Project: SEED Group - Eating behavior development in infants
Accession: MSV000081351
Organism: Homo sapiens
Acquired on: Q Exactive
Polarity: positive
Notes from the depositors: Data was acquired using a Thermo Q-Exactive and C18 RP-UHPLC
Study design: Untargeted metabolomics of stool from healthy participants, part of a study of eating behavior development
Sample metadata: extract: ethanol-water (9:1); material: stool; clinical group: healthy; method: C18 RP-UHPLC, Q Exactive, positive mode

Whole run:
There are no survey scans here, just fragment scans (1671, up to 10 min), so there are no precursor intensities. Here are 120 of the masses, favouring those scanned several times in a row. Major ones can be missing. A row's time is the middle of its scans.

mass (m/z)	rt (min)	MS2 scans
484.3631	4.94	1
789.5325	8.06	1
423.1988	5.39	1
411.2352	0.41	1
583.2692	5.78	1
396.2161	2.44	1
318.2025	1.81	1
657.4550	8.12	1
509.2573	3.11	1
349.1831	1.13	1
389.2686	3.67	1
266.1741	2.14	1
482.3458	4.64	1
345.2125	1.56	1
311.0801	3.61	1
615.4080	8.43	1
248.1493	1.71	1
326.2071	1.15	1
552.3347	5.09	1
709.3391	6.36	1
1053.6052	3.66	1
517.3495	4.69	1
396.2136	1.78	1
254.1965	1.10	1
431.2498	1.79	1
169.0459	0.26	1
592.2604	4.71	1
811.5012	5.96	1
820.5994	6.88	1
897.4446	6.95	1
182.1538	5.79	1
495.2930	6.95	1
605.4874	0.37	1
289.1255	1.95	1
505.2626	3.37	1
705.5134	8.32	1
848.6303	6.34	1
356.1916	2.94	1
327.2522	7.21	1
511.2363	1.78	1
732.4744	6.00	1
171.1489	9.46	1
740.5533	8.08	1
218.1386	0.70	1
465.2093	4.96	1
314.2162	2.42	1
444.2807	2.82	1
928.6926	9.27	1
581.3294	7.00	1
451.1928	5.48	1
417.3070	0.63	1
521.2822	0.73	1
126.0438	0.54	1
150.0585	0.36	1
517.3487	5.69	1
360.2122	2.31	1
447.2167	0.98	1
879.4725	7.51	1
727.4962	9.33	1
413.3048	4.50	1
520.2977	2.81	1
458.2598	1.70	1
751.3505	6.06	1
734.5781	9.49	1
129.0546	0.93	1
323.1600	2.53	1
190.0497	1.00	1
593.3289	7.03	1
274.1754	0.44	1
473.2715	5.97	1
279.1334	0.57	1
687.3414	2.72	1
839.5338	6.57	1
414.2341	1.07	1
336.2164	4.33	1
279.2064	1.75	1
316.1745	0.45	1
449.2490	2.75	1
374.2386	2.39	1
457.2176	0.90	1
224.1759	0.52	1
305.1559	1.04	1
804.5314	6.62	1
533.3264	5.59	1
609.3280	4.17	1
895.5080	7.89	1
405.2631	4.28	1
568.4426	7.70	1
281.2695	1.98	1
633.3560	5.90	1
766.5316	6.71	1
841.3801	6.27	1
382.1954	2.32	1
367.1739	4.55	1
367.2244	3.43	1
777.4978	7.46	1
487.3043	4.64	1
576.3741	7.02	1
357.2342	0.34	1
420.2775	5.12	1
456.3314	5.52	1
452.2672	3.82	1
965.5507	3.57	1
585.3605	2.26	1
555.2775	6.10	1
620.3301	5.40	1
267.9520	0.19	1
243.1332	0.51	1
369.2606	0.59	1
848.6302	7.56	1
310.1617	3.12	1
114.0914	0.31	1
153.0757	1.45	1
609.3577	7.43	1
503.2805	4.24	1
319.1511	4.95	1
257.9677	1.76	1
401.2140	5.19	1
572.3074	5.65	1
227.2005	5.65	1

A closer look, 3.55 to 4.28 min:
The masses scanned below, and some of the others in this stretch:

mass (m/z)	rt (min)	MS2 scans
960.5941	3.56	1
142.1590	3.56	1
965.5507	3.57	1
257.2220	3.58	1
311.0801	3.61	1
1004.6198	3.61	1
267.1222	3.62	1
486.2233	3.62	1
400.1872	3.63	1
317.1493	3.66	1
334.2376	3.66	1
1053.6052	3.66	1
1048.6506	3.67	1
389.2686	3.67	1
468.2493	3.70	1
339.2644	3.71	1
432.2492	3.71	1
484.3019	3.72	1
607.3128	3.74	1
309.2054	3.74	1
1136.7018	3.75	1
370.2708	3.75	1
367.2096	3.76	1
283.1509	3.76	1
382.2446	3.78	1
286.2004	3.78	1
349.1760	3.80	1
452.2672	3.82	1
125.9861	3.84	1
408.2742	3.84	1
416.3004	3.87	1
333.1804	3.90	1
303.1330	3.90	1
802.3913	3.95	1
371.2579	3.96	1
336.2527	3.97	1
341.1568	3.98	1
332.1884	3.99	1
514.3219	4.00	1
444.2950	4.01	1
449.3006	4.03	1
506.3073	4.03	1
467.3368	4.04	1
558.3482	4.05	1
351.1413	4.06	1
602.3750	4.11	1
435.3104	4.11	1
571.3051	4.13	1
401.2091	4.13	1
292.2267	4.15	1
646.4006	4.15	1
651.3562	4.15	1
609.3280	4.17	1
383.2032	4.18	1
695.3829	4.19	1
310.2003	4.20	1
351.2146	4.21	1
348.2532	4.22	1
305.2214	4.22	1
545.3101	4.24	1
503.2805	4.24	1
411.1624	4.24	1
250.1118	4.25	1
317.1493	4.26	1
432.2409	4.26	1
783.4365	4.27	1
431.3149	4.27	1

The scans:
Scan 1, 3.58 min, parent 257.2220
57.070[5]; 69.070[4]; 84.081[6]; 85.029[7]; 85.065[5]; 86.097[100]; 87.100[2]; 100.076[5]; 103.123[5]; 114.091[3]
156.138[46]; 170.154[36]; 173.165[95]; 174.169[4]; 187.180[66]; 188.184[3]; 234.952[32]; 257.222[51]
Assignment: Ion C14H29N2O2+, likely [M+H]+ of C14H28N2O2; structure open. Class: Fatty Acyls.
Possible structures for C14H28N2O2 [M+H]+ (probability):
- CCCCC(=O)NCCCCCNC(=O)CCC (in silico) (0.14)
- other (0.86)
Peaks:
- 257.222 C14H29N2O2+ (precursor)
- 187.180 C10H23N2O+ (C4H6O lost)
- 173.165 C9H21N2O+ (C5H8O lost)
- 170.154 C10H20NO+ (C4H9NO lost)
- 156.138 C9H18NO+
- 103.123 C5H15N2+
- 100.076 C5H10NO+
- 86.097 C5H12N+
- 85.065 C5H9O+
- 85.029 C4H5O2+
- 84.081 C5H10N+
- 57.070 C4H9+

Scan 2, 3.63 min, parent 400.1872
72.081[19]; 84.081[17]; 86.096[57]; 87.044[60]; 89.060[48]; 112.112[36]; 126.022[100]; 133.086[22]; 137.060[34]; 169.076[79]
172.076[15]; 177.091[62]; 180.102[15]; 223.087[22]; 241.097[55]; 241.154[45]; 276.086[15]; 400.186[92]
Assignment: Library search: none. Formula candidates: C21H26N3O5+ 0.22. By mass alone: 112.112 C7H14N+, 89.060 C4H9O2+, 87.044 C4H7O2+, 86.096 C5H12N+, 84.081 C5H10N+, 72.081 C4H10N+. Commonly read as 89.060 (polyethylene glycol unit), 86.096 (leucine or isoleucine immonium), 84.081 (lysine or pipecolate immonium), though other structures fit.

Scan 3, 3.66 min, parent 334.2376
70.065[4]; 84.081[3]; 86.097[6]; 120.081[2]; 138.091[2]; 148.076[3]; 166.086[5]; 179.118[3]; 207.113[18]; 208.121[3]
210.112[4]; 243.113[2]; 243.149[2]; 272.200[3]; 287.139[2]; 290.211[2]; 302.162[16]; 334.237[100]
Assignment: Tentative composition C20H32NO3+. A better scan would help confirm this.

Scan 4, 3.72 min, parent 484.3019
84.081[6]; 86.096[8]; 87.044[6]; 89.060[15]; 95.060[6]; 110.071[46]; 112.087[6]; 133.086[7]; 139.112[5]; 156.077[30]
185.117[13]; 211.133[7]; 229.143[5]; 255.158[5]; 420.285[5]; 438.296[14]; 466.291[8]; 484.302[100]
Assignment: Tentative composition C24H42N3O7+.
Peaks:
- 484.302 C24H42N3O7+ (precursor)
- 466.291 C24H40N3O6+ (H2O lost)
- 438.296 C23H40N3O5+ (CH2O2 lost)
- 420.285 C23H38N3O4+ (CH2O2 + H2O lost)
- 255.158 C14H23O4+
- 229.143 C12H21O4+
- 211.133 C12H19O3+
- 185.117 C10H17O3+
- 156.077 C6H10N3O2+
- 139.112 C9H15O+
- 112.087 C5H10N3+
- 110.071 C5H8N3+
- 95.060 C5H7N2+
- 87.044 C4H7O2+
- 86.096 C5H12N+
- 84.081 C5H10N+

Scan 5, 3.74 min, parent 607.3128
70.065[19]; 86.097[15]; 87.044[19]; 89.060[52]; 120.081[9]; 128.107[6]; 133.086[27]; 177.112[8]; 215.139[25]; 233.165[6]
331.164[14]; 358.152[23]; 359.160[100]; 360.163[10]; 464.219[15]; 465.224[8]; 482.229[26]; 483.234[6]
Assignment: Tentative composition C33H43N4O7+. A better scan would help confirm this.
Possible structures for C33H42N4O7 [M+H]+ (probability):
- CCC1=C(C)C(Cc2[nH]c(CC3=C(CCC(=O)O)C(=CO)C(C=C4NC(=O)C(C)C4CC)N3)c(CCC(=O)O)c2C)=NC1=O (0.11)
- C=CC1=C(C)C(Cc2[nH]c(Cc3[nH]c(C=C4NC(=O)C(C)C4CC)c(C)c3CC(O)C(=O)O)c(CCC(=O)O)c2C)NC1=O (0.04)
- CCC1=C(C)C(Cc2[nH]c(CC34NC(C=C5NC(=O)C(C)C5CC)=C(C)C3(CCC(=O)O)O4)c(CCC(=O)O)c2C)=NC1=O (0.03)
- other (0.82)
Peaks:
- 482.229 C26H32N3O6+
- 465.224 C28H33O6+
- 464.219 C26H30N3O5+
- 359.160 C19H23N2O5+
- 358.152 C19H22N2O5+•
- 331.164 C18H23N2O4+
- 233.165 C14H21N2O+
- 215.139 C10H19N2O3+
- 128.107 C7H14NO+
- 120.081 C8H10N+
- 87.044 C4H7O2+
- 86.097 C5H12N+
- 70.065 C4H8N+

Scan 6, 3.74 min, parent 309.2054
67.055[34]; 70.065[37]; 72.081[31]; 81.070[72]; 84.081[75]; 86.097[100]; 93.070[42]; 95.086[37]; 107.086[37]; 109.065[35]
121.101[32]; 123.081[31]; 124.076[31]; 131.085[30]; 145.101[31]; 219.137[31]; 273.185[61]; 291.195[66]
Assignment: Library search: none. No formula scored well. Neutral losses: H2O to 291.195, 2 H2O to 273.185. By mass alone: 145.101 C11H13+, 131.085 C10H11+, 121.101 C9H13+, 107.086 C8H11+, 95.086 C7H11+, 93.070 C7H9+, 86.097 C5H12N+, 84.081 C5H10N+, 81.070 C6H9+, 72.081 C4H10N+, 70.065 C4H8N+, 67.055 C5H7+. Commonly read as 86.097 (leucine or isoleucine immonium), 84.081 (lysine or pipecolate immonium), 70.065 (proline immonium), though other structures fit.

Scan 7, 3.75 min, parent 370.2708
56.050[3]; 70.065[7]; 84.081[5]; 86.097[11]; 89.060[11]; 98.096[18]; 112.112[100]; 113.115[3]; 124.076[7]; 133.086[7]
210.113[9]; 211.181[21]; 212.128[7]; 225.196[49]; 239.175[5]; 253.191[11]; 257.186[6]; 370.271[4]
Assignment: Ion C19H36N3O4+, likely [M+H]+ of C19H35N3O4; structure open.
Peaks:
- 370.271 C19H36N3O4+ (precursor)
- 257.186 C13H25N2O3+
- 253.191 C14H25N2O2+
- 239.175 C13H23N2O2+
- 225.196 C13H25N2O+
- 212.128 C11H18NO3+
- 211.181 C12H23N2O+
- 210.113 C11H16NO3+
- 124.076 C7H10NO+
- 112.112 C7H14N+
- 98.096 C6H12N+
- 86.097 C5H12N+
- 84.081 C5H10N+
- 70.065 C4H8N+

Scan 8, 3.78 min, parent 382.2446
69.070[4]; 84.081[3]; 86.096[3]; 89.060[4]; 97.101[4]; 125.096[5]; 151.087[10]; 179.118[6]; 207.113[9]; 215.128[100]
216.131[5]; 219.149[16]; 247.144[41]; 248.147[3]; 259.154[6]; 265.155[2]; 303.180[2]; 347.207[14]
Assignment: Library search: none. No formula scored well. Neutral losses: H2O + NH3 to 347.207.

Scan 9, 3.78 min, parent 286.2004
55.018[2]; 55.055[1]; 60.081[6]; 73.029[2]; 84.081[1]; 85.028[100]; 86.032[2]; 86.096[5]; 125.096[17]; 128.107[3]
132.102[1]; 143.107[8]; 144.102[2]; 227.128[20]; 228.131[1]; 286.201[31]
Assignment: The ion is C15H28NO4+. Class: Fatty Acyls.
Peaks:
- 286.201 C15H28NO4+ (precursor)
- 227.128 C12H19O4+ (C3H9N lost)
- 143.107 C8H15O2+
- 125.096 C8H13O+
- 86.096 C5H12N+
- 85.028 C4H5O2+
- 60.081 C3H10N+

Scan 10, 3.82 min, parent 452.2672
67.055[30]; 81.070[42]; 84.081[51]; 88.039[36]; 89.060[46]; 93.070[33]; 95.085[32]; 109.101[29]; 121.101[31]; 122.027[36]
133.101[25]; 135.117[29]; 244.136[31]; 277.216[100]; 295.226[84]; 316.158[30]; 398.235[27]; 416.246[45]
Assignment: Ion C21H42NO7S+, likely [M+H]+ of C21H41NO7S; structure open.
Peaks:
- 416.246 C21H38NO5S+ (2 H2O lost)
- 398.235 C21H36NO4S+ (3 H2O lost)
- 295.226 C18H31O3+
- 277.216 C18H29O2+
- 244.136 C12H22NO2S+
- 135.117 C10H15+
- 122.027 C3H8NO2S+
- 121.101 C9H13+
- 109.101 C8H13+
- 95.085 C7H11+
- 93.070 C7H9+
- 89.060 C4H9O2+
- 88.039 C3H6NO2+
- 84.081 C5H10N+
- 81.070 C6H9+
- 67.055 C5H7+

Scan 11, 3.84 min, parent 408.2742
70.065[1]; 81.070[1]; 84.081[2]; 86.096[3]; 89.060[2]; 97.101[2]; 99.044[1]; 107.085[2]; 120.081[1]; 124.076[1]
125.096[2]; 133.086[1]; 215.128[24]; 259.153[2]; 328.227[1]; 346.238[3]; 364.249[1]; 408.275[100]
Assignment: Tentative composition C23H38NO5+.
Peaks:
- 408.275 C23H38NO5+ (precursor)
- 364.249 C21H34NO4+ (C2H4O lost)
- 346.238 C21H32NO3+ (C2H6O2 lost)
- 328.227 C21H30NO2+
- 259.153 C13H23O5+
- 215.128 C11H19O4+
- 125.096 C8H13O+
- 120.081 C8H10N+
- 107.085 C8H11+
- 99.044 C5H7O2+
- 97.101 C7H13+
- 86.096 C5H12N+
- 84.081 C5H10N+
- 81.070 C6H9+
- 70.065 C4H8N+

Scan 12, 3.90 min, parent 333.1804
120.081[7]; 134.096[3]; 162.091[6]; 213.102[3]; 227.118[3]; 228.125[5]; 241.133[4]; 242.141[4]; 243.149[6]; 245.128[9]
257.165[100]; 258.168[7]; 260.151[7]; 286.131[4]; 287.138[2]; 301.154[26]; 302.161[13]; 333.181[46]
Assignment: Ion C18H25N2O4+, likely [M+H]+ of C18H24N2O4; structure open.
Peaks:
- 333.181 C18H25N2O4+ (precursor)
- 302.161 C17H22N2O3+•
- 301.154 C17H21N2O3+ (CH4O lost)
- 257.165 C16H21N2O+ (C2H4O3 lost)
- 245.128 C14H17N2O2+ (C4H8O2 lost)
- 243.149 C15H19N2O+ (C3H6O3 lost)
- 162.091 C10H12NO+
- 120.081 C8H10N+

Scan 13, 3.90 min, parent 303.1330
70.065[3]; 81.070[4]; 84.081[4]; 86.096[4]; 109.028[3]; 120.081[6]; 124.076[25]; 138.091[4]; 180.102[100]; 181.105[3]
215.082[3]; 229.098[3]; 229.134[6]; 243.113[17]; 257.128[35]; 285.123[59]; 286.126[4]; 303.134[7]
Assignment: Ion C16H19N2O4+, likely [M+H]+ of C16H18N2O4; structure open.
Possible structures for C16H18N2O4 [M+H]+ (probability):
- C=CC1=C(C)C(=CC2=C(C)C(CCC(=O)O)C(=O)N2)NC1=O (0.17)
- other (0.83)
Peaks:
- 303.134 C16H19N2O4+ (precursor)
- 285.123 C16H17N2O3+ (H2O lost)
- 257.128 C15H17N2O2+ (CH2O2 lost)
- 243.113 C14H15N2O2+ (C2H4O2 lost)
- 229.134 C14H17N2O+ (C2H2O3 lost)
- 180.102 C10H14NO2+
- 138.091 C8H12NO+
- 124.076 C7H10NO+
- 120.081 C8H10N+
- 86.096 C5H12N+
- 81.070 C6H9+

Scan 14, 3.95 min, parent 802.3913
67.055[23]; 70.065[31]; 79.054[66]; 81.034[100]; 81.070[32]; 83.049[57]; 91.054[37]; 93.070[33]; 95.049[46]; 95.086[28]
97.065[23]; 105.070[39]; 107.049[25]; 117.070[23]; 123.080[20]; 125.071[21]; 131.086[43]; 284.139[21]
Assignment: Ion C40H52N9O9+, likely [M+H]+ of C40H51N9O9; structure open. A better scan would help confirm this.
Peaks:
- 284.139 C16H18N3O2+
- 131.086 C10H11+
- 125.071 C6H9N2O+
- 123.080 C8H11O+
- 117.070 C9H9+
- 107.049 C7H7O+
- 105.070 C8H9+
- 97.065 C6H9O+
- 95.086 C7H11+
- 95.049 C6H7O+
- 93.070 C7H9+
- 91.054 C7H7+
- 83.049 C5H7O+
- 81.070 C6H9+
- 81.034 C5H5O+
- 79.054 C6H7+
- 70.065 C4H8N+
- 67.055 C5H7+

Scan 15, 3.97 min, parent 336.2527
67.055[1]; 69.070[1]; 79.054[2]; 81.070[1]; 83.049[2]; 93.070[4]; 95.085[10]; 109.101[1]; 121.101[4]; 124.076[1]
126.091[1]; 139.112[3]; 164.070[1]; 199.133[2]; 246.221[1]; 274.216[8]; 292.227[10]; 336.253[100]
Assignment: The ion is C20H34NO3+.
Peaks:
- 336.253 C20H34NO3+ (precursor)
- 292.227 C18H30NO2+ (C2H4O lost)
- 274.216 C18H28NO+ (C2H6O2 lost)
- 246.221 C17H28N+ (C3H6O3 lost)
- 199.133 C11H19O3+
- 164.070 C9H10NO2+
- 139.112 C9H15O+
- 126.091 C7H12NO+
- 124.076 C7H10NO+
- 121.101 C9H13+
- 109.101 C8H13+
- 95.085 C7H11+
- 93.070 C7H9+
- 83.049 C5H7O+
- 81.070 C6H9+
- 79.054 C6H7+
- 69.070 C5H9+
- 67.055 C5H7+

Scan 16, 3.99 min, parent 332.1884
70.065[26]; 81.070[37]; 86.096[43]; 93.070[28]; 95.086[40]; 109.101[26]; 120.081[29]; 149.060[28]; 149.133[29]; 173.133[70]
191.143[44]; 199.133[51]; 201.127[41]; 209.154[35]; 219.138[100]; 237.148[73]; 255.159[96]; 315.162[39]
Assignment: The ion is C16H30NO4S+.
Peaks:
- 315.162 C16H27O4S+ (NH3 lost)
- 255.159 C14H23O4+ (C2H7NS lost)
- 237.148 C14H21O3+
- 219.138 C14H19O2+
- 209.154 C13H21O2+
- 201.127 C14H17O+
- 199.133 C11H19O3+
- 191.143 C13H19O+
- 173.133 C13H17+
- 149.133 C11H17+
- 149.060 C9H9O2+
- 109.101 C8H13+
- 95.086 C7H11+
- 93.070 C7H9+
- 81.070 C6H9+

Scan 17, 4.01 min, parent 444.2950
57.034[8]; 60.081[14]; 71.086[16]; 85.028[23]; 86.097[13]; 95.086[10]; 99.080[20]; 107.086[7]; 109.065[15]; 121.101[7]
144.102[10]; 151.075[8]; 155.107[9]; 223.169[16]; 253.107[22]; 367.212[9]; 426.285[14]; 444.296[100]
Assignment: Ion C23H42NO7+, likely [M+H]+ of C23H41NO7; structure open. Class: Fatty Acyls.
Peaks:
- 444.296 C23H42NO7+ (precursor)
- 426.285 C23H40NO6+ (H2O lost)
- 367.212 C20H31O6+
- 223.169 C14H23O2+
- 155.107 C9H15O2+
- 151.075 C9H11O2+
- 144.102 C7H14NO2+
- 121.101 C9H13+
- 109.065 C7H9O+
- 107.086 C8H11+
- 99.080 C6H11O+
- 95.086 C7H11+
- 86.097 C5H12N+
- 85.028 C4H5O2+
- 71.086 C5H11+
- 60.081 C3H10N+
- 57.034 C3H5O+

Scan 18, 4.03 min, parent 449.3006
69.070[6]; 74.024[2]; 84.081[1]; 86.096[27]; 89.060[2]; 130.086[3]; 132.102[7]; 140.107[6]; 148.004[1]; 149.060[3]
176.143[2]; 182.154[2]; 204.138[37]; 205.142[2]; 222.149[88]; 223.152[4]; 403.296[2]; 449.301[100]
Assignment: Tentative composition C25H41N2O5+.
Peaks:
- 449.301 C25H41N2O5+ (precursor)
- 222.149 C13H20NO2+
- 204.138 C13H18NO+
- 140.107 C8H14NO+
- 132.102 C6H14NO2+
- 86.096 C5H12N+
- 69.070 C5H9+

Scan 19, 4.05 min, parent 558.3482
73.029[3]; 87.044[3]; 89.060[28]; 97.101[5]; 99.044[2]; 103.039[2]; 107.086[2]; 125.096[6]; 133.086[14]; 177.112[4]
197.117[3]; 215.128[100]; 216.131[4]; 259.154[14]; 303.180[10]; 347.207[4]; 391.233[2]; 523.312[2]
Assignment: Ion C25H52NO12+, likely [M+NH4]+ of C25H48O12; structure open.
Possible structures for C25H48O12 [M+NH4]+ (probability):
- O=C(O)CCCCCCCC(=O)OCCOCCOCCOCCOCCOCCOCCOCCO (in silico) (0.13)
- O=C(CCCCCCCC(=O)OCCOCCOCCOCCO)OCCOCCOCCOCCO (in silico) (0.09)
- other (0.78)
Peaks:
- 303.180 C15H27O6+
- 259.154 C13H23O5+
- 215.128 C11H19O4+
- 125.096 C8H13O+
- 97.101 C7H13+
- 89.060 C4H9O2+

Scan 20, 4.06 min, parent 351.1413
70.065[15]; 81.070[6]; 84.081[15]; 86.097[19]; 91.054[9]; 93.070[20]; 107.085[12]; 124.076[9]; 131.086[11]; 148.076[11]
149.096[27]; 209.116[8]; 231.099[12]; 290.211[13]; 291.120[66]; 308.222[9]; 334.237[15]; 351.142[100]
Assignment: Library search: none. No formula scored well. Neutral losses: C2H4O2 to 291.120. By mass alone: 131.086 C10H11+, 107.085 C8H11+, 93.070 C7H9+, 91.054 C7H7+, 86.097 C5H12N+, 84.081 C5H10N+, 81.070 C6H9+, 70.065 C4H8N+. Commonly read as 86.097 (leucine or isoleucine immonium), 84.081 (lysine or pipecolate immonium), 70.065 (proline immonium), though other structures fit.

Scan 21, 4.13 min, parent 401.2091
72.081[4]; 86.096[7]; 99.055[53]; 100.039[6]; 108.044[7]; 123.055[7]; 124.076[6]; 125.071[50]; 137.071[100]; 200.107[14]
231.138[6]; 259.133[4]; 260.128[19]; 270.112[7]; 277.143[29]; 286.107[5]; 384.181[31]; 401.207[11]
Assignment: The ion is C22H29N2O5+.
Peaks:
- 401.207 C22H29N2O5+ (precursor)
- 384.181 C22H26NO5+ (NH3 lost)
- 286.107 C16H16NO4+
- 277.143 C16H21O4+
- 270.112 C16H16NO3+
- 260.128 C15H18NO3+
- 259.133 C16H19O3+
- 231.138 C15H19O2+
- 200.107 C13H14NO+
- 137.071 C7H9N2O+
- 125.071 C6H9N2O+
- 124.076 C7H10NO+
- 123.055 C6H7N2O+
- 108.044 C6H6NO+
- 100.039 C4H6NO2+
- 99.055 C4H7N2O+
- 86.096 C5H12N+
- 72.081 C4H10N+

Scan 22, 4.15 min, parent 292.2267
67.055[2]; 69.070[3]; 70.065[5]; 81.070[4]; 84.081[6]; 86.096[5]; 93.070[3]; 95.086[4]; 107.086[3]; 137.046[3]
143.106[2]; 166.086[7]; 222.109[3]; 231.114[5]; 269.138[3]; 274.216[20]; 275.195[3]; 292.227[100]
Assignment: The ion is C18H30NO2+.
Possible structures for C18H29NO2 [M+H]+ (probability):
- CC12CCC3C(CCC4NC(=O)CCC43C)C1CCC2O (0.14)
- CC12CCC3C(CCC4C(=O)NCCC43C)C1CCC2O (0.11)
- CC12CCC3C(CCC4NC(=O)CCC43C)C1CC(O)C2 (0.11)
- other (0.64)
Peaks:
- 292.227 C18H30NO2+ (precursor)
- 274.216 C18H28NO+ (H2O lost)
- 166.086 C9H12NO2+
- 143.106 C8H15O2+
- 107.086 C8H11+
- 95.086 C7H11+
- 93.070 C7H9+
- 86.096 C5H12N+
- 84.081 C5H10N+
- 81.070 C6H9+
- 70.065 C4H8N+
- 69.070 C5H9+
- 67.055 C5H7+

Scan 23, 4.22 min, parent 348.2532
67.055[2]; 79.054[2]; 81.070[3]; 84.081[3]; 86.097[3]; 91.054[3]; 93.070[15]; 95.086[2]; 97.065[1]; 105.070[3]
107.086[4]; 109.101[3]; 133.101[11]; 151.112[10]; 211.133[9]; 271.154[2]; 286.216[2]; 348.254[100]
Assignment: The ion is C21H34NO3+.
Peaks:
- 348.254 C21H34NO3+ (precursor)
- 286.216 C19H28NO+ (C2H6O2 lost)
- 211.133 C12H19O3+
- 151.112 C10H15O+
- 109.101 C8H13+
- 107.086 C8H11+
- 105.070 C8H9+
- 97.065 C6H9O+
- 95.086 C7H11+
- 93.070 C7H9+
- 91.054 C7H7+
- 86.097 C5H12N+
- 84.081 C5H10N+
- 81.070 C6H9+
- 79.054 C6H7+
- 67.055 C5H7+

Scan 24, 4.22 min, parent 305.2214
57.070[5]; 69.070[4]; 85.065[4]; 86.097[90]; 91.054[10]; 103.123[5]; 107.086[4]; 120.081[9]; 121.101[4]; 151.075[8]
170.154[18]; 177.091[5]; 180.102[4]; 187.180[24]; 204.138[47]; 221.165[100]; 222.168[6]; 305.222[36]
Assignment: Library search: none. Formula candidates: C18H29N2O2+ 0.86. Top candidate: [M+H]+ of C18H28N2O2. If C18H29N2O2+: assigned product ions: 221.165 C13H21N2O+, 204.138 C13H18NO+, 187.180 C10H23N2O+, 180.102 C10H14NO2+, 177.091 C11H13O2+, 170.154 C10H20NO+, 151.075 C9H11O2+, 120.081 C8H10N+, 107.086 C8H11+, 103.123 C5H15N2+, 91.054 C7H7+, 86.097 C5H12N+, 57.070 C4H9+.

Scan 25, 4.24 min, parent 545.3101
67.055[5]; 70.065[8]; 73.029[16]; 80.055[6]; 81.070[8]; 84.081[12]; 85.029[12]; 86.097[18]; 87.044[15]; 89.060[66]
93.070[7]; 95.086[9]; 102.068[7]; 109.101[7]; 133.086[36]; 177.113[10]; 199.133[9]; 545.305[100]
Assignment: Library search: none. No formula scored well. By mass alone: 109.101 C8H13+, 95.086 C7H11+, 93.070 C7H9+, 89.060 C4H9O2+, 87.044 C4H7O2+, 86.097 C5H12N+, 85.029 C4H5O2+, 84.081 C5H10N+, 81.070 C6H9+, 73.029 C3H5O2+, 70.065 C4H8N+, 67.055 C5H7+. Commonly read as 89.060 (polyethylene glycol unit), 86.097 (leucine or isoleucine immonium), 84.081 (lysine or pipecolate immonium), though other structures fit.

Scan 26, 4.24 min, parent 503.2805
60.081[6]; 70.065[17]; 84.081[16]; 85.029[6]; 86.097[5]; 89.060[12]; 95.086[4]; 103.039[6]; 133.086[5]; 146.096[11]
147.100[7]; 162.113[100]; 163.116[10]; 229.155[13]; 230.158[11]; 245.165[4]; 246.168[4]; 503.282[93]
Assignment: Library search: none. No formula scored well. By mass alone: 146.096 C10H12N+, 103.039 C4H7O3+, 89.060 C4H9O2+, 85.029 C4H5O2+, 84.081 C5H10N+, 70.065 C4H8N+, 60.081 C3H10N+. Commonly read as 84.081 (lysine or pipecolate immonium), 70.065 (proline immonium), though other structures fit.

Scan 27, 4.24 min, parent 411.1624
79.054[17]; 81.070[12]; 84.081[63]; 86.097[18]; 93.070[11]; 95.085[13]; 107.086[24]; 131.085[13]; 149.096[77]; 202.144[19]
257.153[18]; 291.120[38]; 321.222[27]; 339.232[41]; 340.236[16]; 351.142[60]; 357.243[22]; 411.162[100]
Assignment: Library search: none. No formula scored well. Neutral losses: C2H4O2 to 351.142. By mass alone: 131.085 C10H11+, 107.086 C8H11+, 95.085 C7H11+, 93.070 C7H9+, 86.097 C5H12N+, 84.081 C5H10N+, 81.070 C6H9+, 79.054 C6H7+. Commonly read as 86.097 (leucine or isoleucine immonium), 84.081 (lysine or pipecolate immonium), though other structures fit.

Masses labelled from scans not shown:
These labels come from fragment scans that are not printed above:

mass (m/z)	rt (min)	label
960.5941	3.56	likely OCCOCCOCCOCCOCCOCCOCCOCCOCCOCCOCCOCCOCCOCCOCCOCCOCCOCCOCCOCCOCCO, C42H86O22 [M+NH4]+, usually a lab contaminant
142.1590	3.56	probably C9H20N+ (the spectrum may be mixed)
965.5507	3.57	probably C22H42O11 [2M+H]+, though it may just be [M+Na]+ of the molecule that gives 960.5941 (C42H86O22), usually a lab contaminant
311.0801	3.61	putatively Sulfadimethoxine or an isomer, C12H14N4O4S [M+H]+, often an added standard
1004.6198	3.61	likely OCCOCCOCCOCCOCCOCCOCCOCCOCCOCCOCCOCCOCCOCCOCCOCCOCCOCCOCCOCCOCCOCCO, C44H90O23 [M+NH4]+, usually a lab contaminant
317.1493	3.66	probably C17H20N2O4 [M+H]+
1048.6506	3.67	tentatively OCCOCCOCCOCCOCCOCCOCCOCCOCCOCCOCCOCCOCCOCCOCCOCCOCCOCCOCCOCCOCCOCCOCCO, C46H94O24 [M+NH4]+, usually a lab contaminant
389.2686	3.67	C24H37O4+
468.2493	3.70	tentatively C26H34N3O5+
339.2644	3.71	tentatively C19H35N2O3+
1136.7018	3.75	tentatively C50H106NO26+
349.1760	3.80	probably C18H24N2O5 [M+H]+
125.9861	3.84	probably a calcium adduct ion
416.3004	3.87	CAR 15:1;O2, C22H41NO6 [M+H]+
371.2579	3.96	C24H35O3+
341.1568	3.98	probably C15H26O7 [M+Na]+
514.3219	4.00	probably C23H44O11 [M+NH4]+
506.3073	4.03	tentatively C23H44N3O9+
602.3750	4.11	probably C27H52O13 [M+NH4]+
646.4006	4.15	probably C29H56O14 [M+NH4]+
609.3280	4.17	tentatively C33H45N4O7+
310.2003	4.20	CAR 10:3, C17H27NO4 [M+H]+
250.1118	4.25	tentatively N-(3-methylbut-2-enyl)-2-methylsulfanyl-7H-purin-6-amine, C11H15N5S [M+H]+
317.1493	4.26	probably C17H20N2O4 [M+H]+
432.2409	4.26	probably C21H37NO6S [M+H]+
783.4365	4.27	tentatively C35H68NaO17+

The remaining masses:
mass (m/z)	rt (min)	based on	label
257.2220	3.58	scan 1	probably C14H28N2O2 [M+H]+
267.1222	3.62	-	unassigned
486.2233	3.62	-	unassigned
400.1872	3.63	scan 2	unassigned
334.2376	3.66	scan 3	tentatively C20H32NO3+
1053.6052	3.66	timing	probably [M+Na]+ of the molecule that gives 1048.6506 (C46H94O24), usually a lab contaminant
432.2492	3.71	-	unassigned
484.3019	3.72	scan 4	tentatively C24H42N3O7+
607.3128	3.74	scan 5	tentatively C33H43N4O7+
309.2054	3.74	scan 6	unassigned
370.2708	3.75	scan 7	probably C19H35N3O4 [M+H]+
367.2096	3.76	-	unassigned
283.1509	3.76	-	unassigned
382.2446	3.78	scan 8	unassigned
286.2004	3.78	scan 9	C15H28NO4+
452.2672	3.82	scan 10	probably C21H41NO7S [M+H]+
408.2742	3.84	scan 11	tentatively C23H38NO5+
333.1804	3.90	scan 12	probably C18H24N2O4 [M+H]+
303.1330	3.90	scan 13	probably C16H18N2O4 [M+H]+
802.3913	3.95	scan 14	probably C40H51N9O9 [M+H]+
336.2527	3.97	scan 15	C20H34NO3+
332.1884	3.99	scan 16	C16H30NO4S+
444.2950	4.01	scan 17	probably C23H41NO7 [M+H]+
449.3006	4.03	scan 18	tentatively C25H41N2O5+
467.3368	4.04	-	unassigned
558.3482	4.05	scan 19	probably C25H48O12 [M+NH4]+
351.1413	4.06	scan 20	unassigned
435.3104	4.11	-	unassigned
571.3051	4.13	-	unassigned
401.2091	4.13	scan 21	C22H29N2O5+
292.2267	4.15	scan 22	C18H30NO2+
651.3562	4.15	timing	probably [M+Na]+ of the molecule that gives 646.4006 (C29H56O14)
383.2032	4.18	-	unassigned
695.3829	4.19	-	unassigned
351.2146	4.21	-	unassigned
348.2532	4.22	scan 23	C21H34NO3+
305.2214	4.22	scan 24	unassigned
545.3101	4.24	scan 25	unassigned
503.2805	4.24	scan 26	unassigned
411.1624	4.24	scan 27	unassigned
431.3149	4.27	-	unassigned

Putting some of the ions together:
- At 3.67 min, 2 masses probably come from one molecule, tentatively OCCOCCOCCOCCOCCOCCOCCOCCOCCOCCOCCOCCOCCOCCOCCOCCOCCOCCOCCOCCOCCOCCOCCO (C46H94O24), usually a lab contaminant: 1048.6506 [M+NH4]+ and 1053.6052 [M+Na]+.
- At 4.15 min, 2 masses probably come from one molecule, C29H56O14: 646.4006 [M+NH4]+ and 651.3562 [M+Na]+.